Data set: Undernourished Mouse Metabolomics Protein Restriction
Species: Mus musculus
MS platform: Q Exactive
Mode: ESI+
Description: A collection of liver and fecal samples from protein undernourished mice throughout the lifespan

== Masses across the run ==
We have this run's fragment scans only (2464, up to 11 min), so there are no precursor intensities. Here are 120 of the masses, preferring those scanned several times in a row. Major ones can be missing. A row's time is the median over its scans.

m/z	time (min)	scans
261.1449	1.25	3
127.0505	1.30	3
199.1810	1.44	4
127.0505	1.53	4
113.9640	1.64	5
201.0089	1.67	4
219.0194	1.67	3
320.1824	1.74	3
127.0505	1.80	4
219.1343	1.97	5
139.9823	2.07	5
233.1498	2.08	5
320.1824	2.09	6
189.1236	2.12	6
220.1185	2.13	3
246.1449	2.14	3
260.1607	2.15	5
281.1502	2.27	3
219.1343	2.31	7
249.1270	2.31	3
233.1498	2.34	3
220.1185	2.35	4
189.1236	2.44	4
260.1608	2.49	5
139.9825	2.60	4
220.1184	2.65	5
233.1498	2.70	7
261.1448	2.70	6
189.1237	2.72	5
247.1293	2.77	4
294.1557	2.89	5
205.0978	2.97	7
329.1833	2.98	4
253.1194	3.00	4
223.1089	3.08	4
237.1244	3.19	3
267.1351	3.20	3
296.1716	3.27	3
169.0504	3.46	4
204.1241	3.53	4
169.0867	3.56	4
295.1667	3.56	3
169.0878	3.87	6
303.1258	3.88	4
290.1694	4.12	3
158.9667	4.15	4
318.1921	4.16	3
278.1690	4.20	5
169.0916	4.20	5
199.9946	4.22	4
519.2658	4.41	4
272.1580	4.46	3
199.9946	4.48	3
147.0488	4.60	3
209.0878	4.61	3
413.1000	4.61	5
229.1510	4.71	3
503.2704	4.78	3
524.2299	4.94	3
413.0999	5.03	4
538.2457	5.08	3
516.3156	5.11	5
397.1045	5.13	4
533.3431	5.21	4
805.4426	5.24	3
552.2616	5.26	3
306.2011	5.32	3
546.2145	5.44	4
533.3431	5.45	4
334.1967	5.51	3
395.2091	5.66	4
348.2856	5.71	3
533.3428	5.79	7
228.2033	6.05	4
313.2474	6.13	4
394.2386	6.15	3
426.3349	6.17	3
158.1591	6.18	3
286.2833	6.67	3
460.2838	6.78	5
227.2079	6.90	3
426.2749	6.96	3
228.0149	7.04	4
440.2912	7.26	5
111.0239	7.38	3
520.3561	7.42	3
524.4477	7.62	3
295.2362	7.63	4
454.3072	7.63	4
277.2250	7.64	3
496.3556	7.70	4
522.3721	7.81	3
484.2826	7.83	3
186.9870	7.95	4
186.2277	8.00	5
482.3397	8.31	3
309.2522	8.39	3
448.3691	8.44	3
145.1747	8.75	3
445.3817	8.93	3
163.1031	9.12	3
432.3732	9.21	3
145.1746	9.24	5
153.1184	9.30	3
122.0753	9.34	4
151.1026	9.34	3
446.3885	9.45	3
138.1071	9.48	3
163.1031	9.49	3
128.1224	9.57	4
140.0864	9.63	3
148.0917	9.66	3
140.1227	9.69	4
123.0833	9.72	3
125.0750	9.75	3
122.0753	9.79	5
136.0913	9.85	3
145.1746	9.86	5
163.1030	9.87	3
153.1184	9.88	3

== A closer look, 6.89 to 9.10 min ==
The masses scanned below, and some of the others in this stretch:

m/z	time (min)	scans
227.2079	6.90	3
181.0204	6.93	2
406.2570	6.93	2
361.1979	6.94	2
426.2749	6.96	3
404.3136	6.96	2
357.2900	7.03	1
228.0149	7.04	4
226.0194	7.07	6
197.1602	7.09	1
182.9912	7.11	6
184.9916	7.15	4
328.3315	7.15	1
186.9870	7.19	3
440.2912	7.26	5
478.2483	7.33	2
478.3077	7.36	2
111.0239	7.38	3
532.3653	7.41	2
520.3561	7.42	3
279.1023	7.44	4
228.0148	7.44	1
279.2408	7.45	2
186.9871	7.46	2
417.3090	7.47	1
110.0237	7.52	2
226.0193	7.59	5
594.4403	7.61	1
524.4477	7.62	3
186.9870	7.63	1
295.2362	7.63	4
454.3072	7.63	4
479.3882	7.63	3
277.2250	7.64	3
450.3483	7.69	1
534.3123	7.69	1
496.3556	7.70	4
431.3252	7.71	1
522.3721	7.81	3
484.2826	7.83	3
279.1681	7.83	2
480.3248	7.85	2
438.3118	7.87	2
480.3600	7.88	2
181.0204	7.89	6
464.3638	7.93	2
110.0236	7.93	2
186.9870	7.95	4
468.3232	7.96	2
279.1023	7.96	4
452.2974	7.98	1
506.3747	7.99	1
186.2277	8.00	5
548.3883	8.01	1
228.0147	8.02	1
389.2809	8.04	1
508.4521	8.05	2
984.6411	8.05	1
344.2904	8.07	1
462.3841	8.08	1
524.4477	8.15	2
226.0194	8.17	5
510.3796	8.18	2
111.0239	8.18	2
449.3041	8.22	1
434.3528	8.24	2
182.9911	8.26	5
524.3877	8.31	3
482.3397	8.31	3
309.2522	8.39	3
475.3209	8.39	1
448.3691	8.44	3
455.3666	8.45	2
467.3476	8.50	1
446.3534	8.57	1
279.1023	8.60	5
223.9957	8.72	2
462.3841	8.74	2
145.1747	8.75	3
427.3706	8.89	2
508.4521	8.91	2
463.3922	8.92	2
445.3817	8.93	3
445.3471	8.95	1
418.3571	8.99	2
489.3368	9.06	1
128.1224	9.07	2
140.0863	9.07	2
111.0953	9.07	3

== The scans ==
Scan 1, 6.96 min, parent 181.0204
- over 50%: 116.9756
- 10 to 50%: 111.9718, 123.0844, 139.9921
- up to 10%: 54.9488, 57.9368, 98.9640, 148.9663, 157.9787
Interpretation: Likely inorganic or metal-containing ion.

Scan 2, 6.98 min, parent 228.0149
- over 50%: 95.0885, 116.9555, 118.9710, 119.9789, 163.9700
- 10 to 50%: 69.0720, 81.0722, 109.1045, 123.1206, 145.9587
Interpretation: Likely inorganic or metal-containing ion.

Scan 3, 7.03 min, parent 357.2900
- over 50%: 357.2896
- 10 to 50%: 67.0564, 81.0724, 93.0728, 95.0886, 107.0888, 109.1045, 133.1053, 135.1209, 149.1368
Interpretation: Ion formula probably C18H37N4O3+. This spectrum alone may not be enough to confirm it. Much of the strong signal is not assigned to this ion.

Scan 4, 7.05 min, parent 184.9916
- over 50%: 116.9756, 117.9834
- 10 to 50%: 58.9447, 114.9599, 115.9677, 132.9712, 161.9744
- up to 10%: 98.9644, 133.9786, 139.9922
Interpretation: Likely inorganic or metal-containing ion.

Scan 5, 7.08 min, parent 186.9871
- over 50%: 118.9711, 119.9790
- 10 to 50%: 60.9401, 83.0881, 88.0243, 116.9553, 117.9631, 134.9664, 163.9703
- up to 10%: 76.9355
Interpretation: Likely inorganic or metal-containing ion.

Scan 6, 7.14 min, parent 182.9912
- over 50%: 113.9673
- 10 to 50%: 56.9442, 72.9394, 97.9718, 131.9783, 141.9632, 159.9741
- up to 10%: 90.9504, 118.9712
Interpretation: Likely inorganic or metal-containing ion.

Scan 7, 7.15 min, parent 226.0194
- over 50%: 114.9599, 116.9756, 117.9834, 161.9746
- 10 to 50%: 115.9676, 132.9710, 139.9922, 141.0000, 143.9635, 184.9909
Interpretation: Likely inorganic or metal-containing ion.

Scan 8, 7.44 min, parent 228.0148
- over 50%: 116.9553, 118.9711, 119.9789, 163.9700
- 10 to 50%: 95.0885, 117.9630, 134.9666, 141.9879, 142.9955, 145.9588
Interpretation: Likely inorganic or metal-containing ion.

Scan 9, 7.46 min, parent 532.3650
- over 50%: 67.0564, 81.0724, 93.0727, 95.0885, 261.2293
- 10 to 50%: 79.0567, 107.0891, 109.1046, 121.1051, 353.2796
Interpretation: Ion formula probably C29H51NNaO6+. This ion alone may not settle the call. Much of the strong signal is not assigned to this ion.

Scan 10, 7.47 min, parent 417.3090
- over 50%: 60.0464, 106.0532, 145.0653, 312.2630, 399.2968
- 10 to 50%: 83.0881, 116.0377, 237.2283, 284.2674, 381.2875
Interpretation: Precursor loses H2O to 399.2968, 2 H2O to 381.2875.

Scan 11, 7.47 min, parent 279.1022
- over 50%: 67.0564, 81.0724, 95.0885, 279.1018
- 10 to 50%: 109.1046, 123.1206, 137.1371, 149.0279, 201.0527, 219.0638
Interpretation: Ion formula probably C18H15O3+. This scan alone may not settle the call. Much of the strong signal is not assigned to this ion.

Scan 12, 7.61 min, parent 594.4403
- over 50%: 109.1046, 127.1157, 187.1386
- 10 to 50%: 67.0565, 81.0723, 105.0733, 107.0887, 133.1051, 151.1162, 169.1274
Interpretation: Ion formula probably C34H60NO7+. Much of the strong signal is not assigned to this ion.

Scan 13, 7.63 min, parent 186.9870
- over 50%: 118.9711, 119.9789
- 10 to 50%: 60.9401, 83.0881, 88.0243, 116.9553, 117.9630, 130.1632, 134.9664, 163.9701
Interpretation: Likely inorganic or metal-containing ion.

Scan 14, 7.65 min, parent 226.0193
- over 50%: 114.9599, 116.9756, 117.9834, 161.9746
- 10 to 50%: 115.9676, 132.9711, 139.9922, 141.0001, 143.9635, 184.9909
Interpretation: Likely inorganic or metal-containing ion.

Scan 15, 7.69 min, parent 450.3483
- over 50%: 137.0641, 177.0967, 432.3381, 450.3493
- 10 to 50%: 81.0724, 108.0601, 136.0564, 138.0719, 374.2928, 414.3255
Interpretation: Precursor loses H2O to 432.3381, 2 H2O to 414.3255.

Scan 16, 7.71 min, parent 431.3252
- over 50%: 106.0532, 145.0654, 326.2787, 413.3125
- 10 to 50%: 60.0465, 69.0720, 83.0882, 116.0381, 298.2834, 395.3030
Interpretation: Precursor loses H2O to 413.3125, 2 H2O to 395.3030.

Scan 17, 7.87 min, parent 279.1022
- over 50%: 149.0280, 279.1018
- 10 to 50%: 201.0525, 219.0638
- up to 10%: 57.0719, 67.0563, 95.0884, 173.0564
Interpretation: Ion formula probably C10H19N2O5S+. This spectrum alone may not be enough to confirm it.
Assigned peaks: 279.1018: C10H19N2O5S+ precursor; 201.0525: C7H9N2O5+; 173.0564: C6H9N2O4+; 149.0280: C5H9O3S+
Structure candidates for C10H18N2O5S [M+H]+, most likely first: gamma-Glutamylmethionine, CSCCC(NC(=O)CCC(N)C(=O)O)C(=O)O: 0.26; something else: 0.74

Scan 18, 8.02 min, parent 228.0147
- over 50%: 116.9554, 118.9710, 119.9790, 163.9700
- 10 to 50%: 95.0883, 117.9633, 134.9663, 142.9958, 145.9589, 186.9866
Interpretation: Likely inorganic or metal-containing ion.

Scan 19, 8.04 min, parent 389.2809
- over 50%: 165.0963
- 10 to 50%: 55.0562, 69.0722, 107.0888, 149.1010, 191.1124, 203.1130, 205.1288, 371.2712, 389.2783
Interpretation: Precursor loses H2O to 371.2712.

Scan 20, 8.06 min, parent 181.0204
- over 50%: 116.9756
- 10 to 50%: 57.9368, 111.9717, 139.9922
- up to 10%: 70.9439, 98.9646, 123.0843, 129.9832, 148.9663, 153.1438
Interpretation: Likely inorganic or metal-containing ion.

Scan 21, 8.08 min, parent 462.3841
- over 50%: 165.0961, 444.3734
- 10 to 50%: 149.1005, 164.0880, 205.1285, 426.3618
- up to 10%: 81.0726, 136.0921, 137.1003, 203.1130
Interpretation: Precursor loses H2O to 444.3734, 2 H2O to 426.3618.

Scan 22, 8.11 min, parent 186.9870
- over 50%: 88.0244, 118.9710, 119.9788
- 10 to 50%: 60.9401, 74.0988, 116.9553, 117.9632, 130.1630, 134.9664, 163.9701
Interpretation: Likely inorganic or metal-containing ion.

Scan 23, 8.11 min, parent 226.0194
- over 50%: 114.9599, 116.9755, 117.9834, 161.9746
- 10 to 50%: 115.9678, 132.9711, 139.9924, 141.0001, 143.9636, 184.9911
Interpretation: Likely inorganic or metal-containing ion.

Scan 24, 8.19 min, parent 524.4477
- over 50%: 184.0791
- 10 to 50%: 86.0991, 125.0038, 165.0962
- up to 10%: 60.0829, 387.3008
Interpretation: Ion formula probably C33H59NNaO2+. This ion alone may not settle the call. Much of the strong signal is not assigned to this ion.

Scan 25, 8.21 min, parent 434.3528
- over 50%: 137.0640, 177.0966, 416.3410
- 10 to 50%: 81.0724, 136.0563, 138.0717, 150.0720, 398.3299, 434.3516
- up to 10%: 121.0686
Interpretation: Precursor loses H2O to 416.3410, 2 H2O to 398.3299.

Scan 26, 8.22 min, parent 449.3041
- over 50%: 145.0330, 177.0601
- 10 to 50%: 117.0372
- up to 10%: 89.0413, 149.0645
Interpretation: Ion formula probably C23H46O6P+. This ion alone may not settle the call. Much of the strong signal is not assigned to this ion.

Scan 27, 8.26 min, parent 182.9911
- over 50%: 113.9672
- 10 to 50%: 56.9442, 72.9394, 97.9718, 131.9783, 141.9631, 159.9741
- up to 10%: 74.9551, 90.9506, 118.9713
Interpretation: Likely inorganic or metal-containing ion.

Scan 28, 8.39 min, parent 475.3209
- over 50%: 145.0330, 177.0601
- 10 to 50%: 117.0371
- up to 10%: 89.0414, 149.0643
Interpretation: Ion formula probably C25H48O6P+. This ion alone may not settle the call. Much of the strong signal is not assigned to this ion.

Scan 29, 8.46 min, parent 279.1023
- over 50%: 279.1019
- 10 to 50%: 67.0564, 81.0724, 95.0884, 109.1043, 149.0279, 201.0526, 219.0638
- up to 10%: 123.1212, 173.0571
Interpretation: Ion formula probably C18H15O3+. This scan alone may not settle the call. Much of the strong signal is not assigned to this ion.

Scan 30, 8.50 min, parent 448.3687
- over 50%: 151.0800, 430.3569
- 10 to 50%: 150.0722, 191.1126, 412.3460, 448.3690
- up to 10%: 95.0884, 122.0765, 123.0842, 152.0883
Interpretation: Precursor loses H2O to 430.3569, 2 H2O to 412.3460.

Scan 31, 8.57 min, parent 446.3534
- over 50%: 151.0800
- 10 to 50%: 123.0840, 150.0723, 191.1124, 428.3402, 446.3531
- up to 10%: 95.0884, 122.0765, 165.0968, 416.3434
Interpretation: Ion formula probably C28H49NOP+. Possibly formed in the source. Much of the strong signal is not assigned to this ion.

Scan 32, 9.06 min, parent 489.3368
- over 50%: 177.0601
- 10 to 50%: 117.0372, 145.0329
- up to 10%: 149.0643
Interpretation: Ion formula probably C31H46NaO3+. This ion alone may not settle the call. Much of the strong signal is not assigned to this ion.

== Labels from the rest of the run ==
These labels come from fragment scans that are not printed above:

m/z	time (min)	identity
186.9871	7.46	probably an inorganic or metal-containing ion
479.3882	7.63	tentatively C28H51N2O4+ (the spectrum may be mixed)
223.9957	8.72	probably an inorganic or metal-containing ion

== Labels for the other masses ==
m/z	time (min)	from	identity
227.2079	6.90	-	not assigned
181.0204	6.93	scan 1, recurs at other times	probably an inorganic or metal-containing ion (perhaps background, or a peak's tail)
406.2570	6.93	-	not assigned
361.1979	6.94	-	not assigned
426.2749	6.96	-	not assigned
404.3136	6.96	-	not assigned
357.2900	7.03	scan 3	tentatively C18H37N4O3+ (the spectrum may be mixed)
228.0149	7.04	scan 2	probably an inorganic or metal-containing ion
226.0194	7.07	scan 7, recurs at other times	probably an inorganic or metal-containing ion (perhaps background, or a peak's tail)
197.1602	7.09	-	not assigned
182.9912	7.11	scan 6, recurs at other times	probably an inorganic or metal-containing ion (perhaps background, or a peak's tail)
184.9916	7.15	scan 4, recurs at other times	probably an inorganic or metal-containing ion (perhaps background, or a peak's tail)
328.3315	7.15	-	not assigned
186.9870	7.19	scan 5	probably an inorganic or metal-containing ion
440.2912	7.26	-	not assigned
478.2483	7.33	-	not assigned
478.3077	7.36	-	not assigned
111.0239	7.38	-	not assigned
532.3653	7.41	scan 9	tentatively C29H51NNaO6+ (the spectrum may be mixed)
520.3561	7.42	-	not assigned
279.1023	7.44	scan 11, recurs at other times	tentatively C18H15O3+ (the spectrum may be mixed) (perhaps background, or a peak's tail)
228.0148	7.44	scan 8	probably an inorganic or metal-containing ion
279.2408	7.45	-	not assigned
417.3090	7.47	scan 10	not assigned
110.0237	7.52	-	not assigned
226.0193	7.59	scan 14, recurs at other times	probably an inorganic or metal-containing ion (perhaps background, or a peak's tail)
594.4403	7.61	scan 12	tentatively C34H60NO7+ (the spectrum may be mixed)
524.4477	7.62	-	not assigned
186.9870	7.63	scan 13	probably an inorganic or metal-containing ion
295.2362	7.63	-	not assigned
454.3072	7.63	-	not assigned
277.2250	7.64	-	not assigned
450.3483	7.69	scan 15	not assigned
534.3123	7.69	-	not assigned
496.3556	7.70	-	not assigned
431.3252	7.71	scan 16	not assigned
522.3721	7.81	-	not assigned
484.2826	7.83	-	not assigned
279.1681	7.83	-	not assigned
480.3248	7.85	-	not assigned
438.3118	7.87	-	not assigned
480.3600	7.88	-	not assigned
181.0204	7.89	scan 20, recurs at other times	probably an inorganic or metal-containing ion (perhaps background, or a peak's tail)
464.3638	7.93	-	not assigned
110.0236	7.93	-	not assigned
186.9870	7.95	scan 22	probably an inorganic or metal-containing ion
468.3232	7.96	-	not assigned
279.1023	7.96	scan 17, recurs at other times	tentatively C10H19N2O5S+ (perhaps background, or a peak's tail)
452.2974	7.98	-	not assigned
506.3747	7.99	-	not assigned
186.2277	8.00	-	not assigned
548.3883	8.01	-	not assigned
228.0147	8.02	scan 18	probably an inorganic or metal-containing ion
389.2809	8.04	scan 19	not assigned
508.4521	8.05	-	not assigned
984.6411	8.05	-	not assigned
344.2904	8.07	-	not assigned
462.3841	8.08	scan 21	not assigned
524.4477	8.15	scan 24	tentatively C33H59NNaO2+ (the spectrum may be mixed)
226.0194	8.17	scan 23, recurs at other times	probably an inorganic or metal-containing ion (perhaps background, or a peak's tail)
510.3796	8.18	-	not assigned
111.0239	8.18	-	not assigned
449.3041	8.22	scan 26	tentatively C23H46O6P+ (the spectrum may be mixed)
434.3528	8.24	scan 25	not assigned
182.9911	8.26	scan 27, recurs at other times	probably an inorganic or metal-containing ion (perhaps background, or a peak's tail)
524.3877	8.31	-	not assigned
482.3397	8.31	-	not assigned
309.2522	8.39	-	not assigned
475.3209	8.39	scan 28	tentatively C25H48O6P+ (the spectrum may be mixed)
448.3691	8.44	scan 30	not assigned
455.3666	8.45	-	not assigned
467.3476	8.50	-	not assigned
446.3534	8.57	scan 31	tentatively C28H49NOP+ (the spectrum may be mixed)
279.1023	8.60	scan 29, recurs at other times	tentatively C18H15O3+ (the spectrum may be mixed) (perhaps background, or a peak's tail)
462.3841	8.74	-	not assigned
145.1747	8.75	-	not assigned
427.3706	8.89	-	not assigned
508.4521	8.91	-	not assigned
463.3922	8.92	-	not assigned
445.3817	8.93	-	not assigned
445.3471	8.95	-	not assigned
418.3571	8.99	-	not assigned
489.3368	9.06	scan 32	tentatively C31H46NaO3+ (the spectrum may be mixed)
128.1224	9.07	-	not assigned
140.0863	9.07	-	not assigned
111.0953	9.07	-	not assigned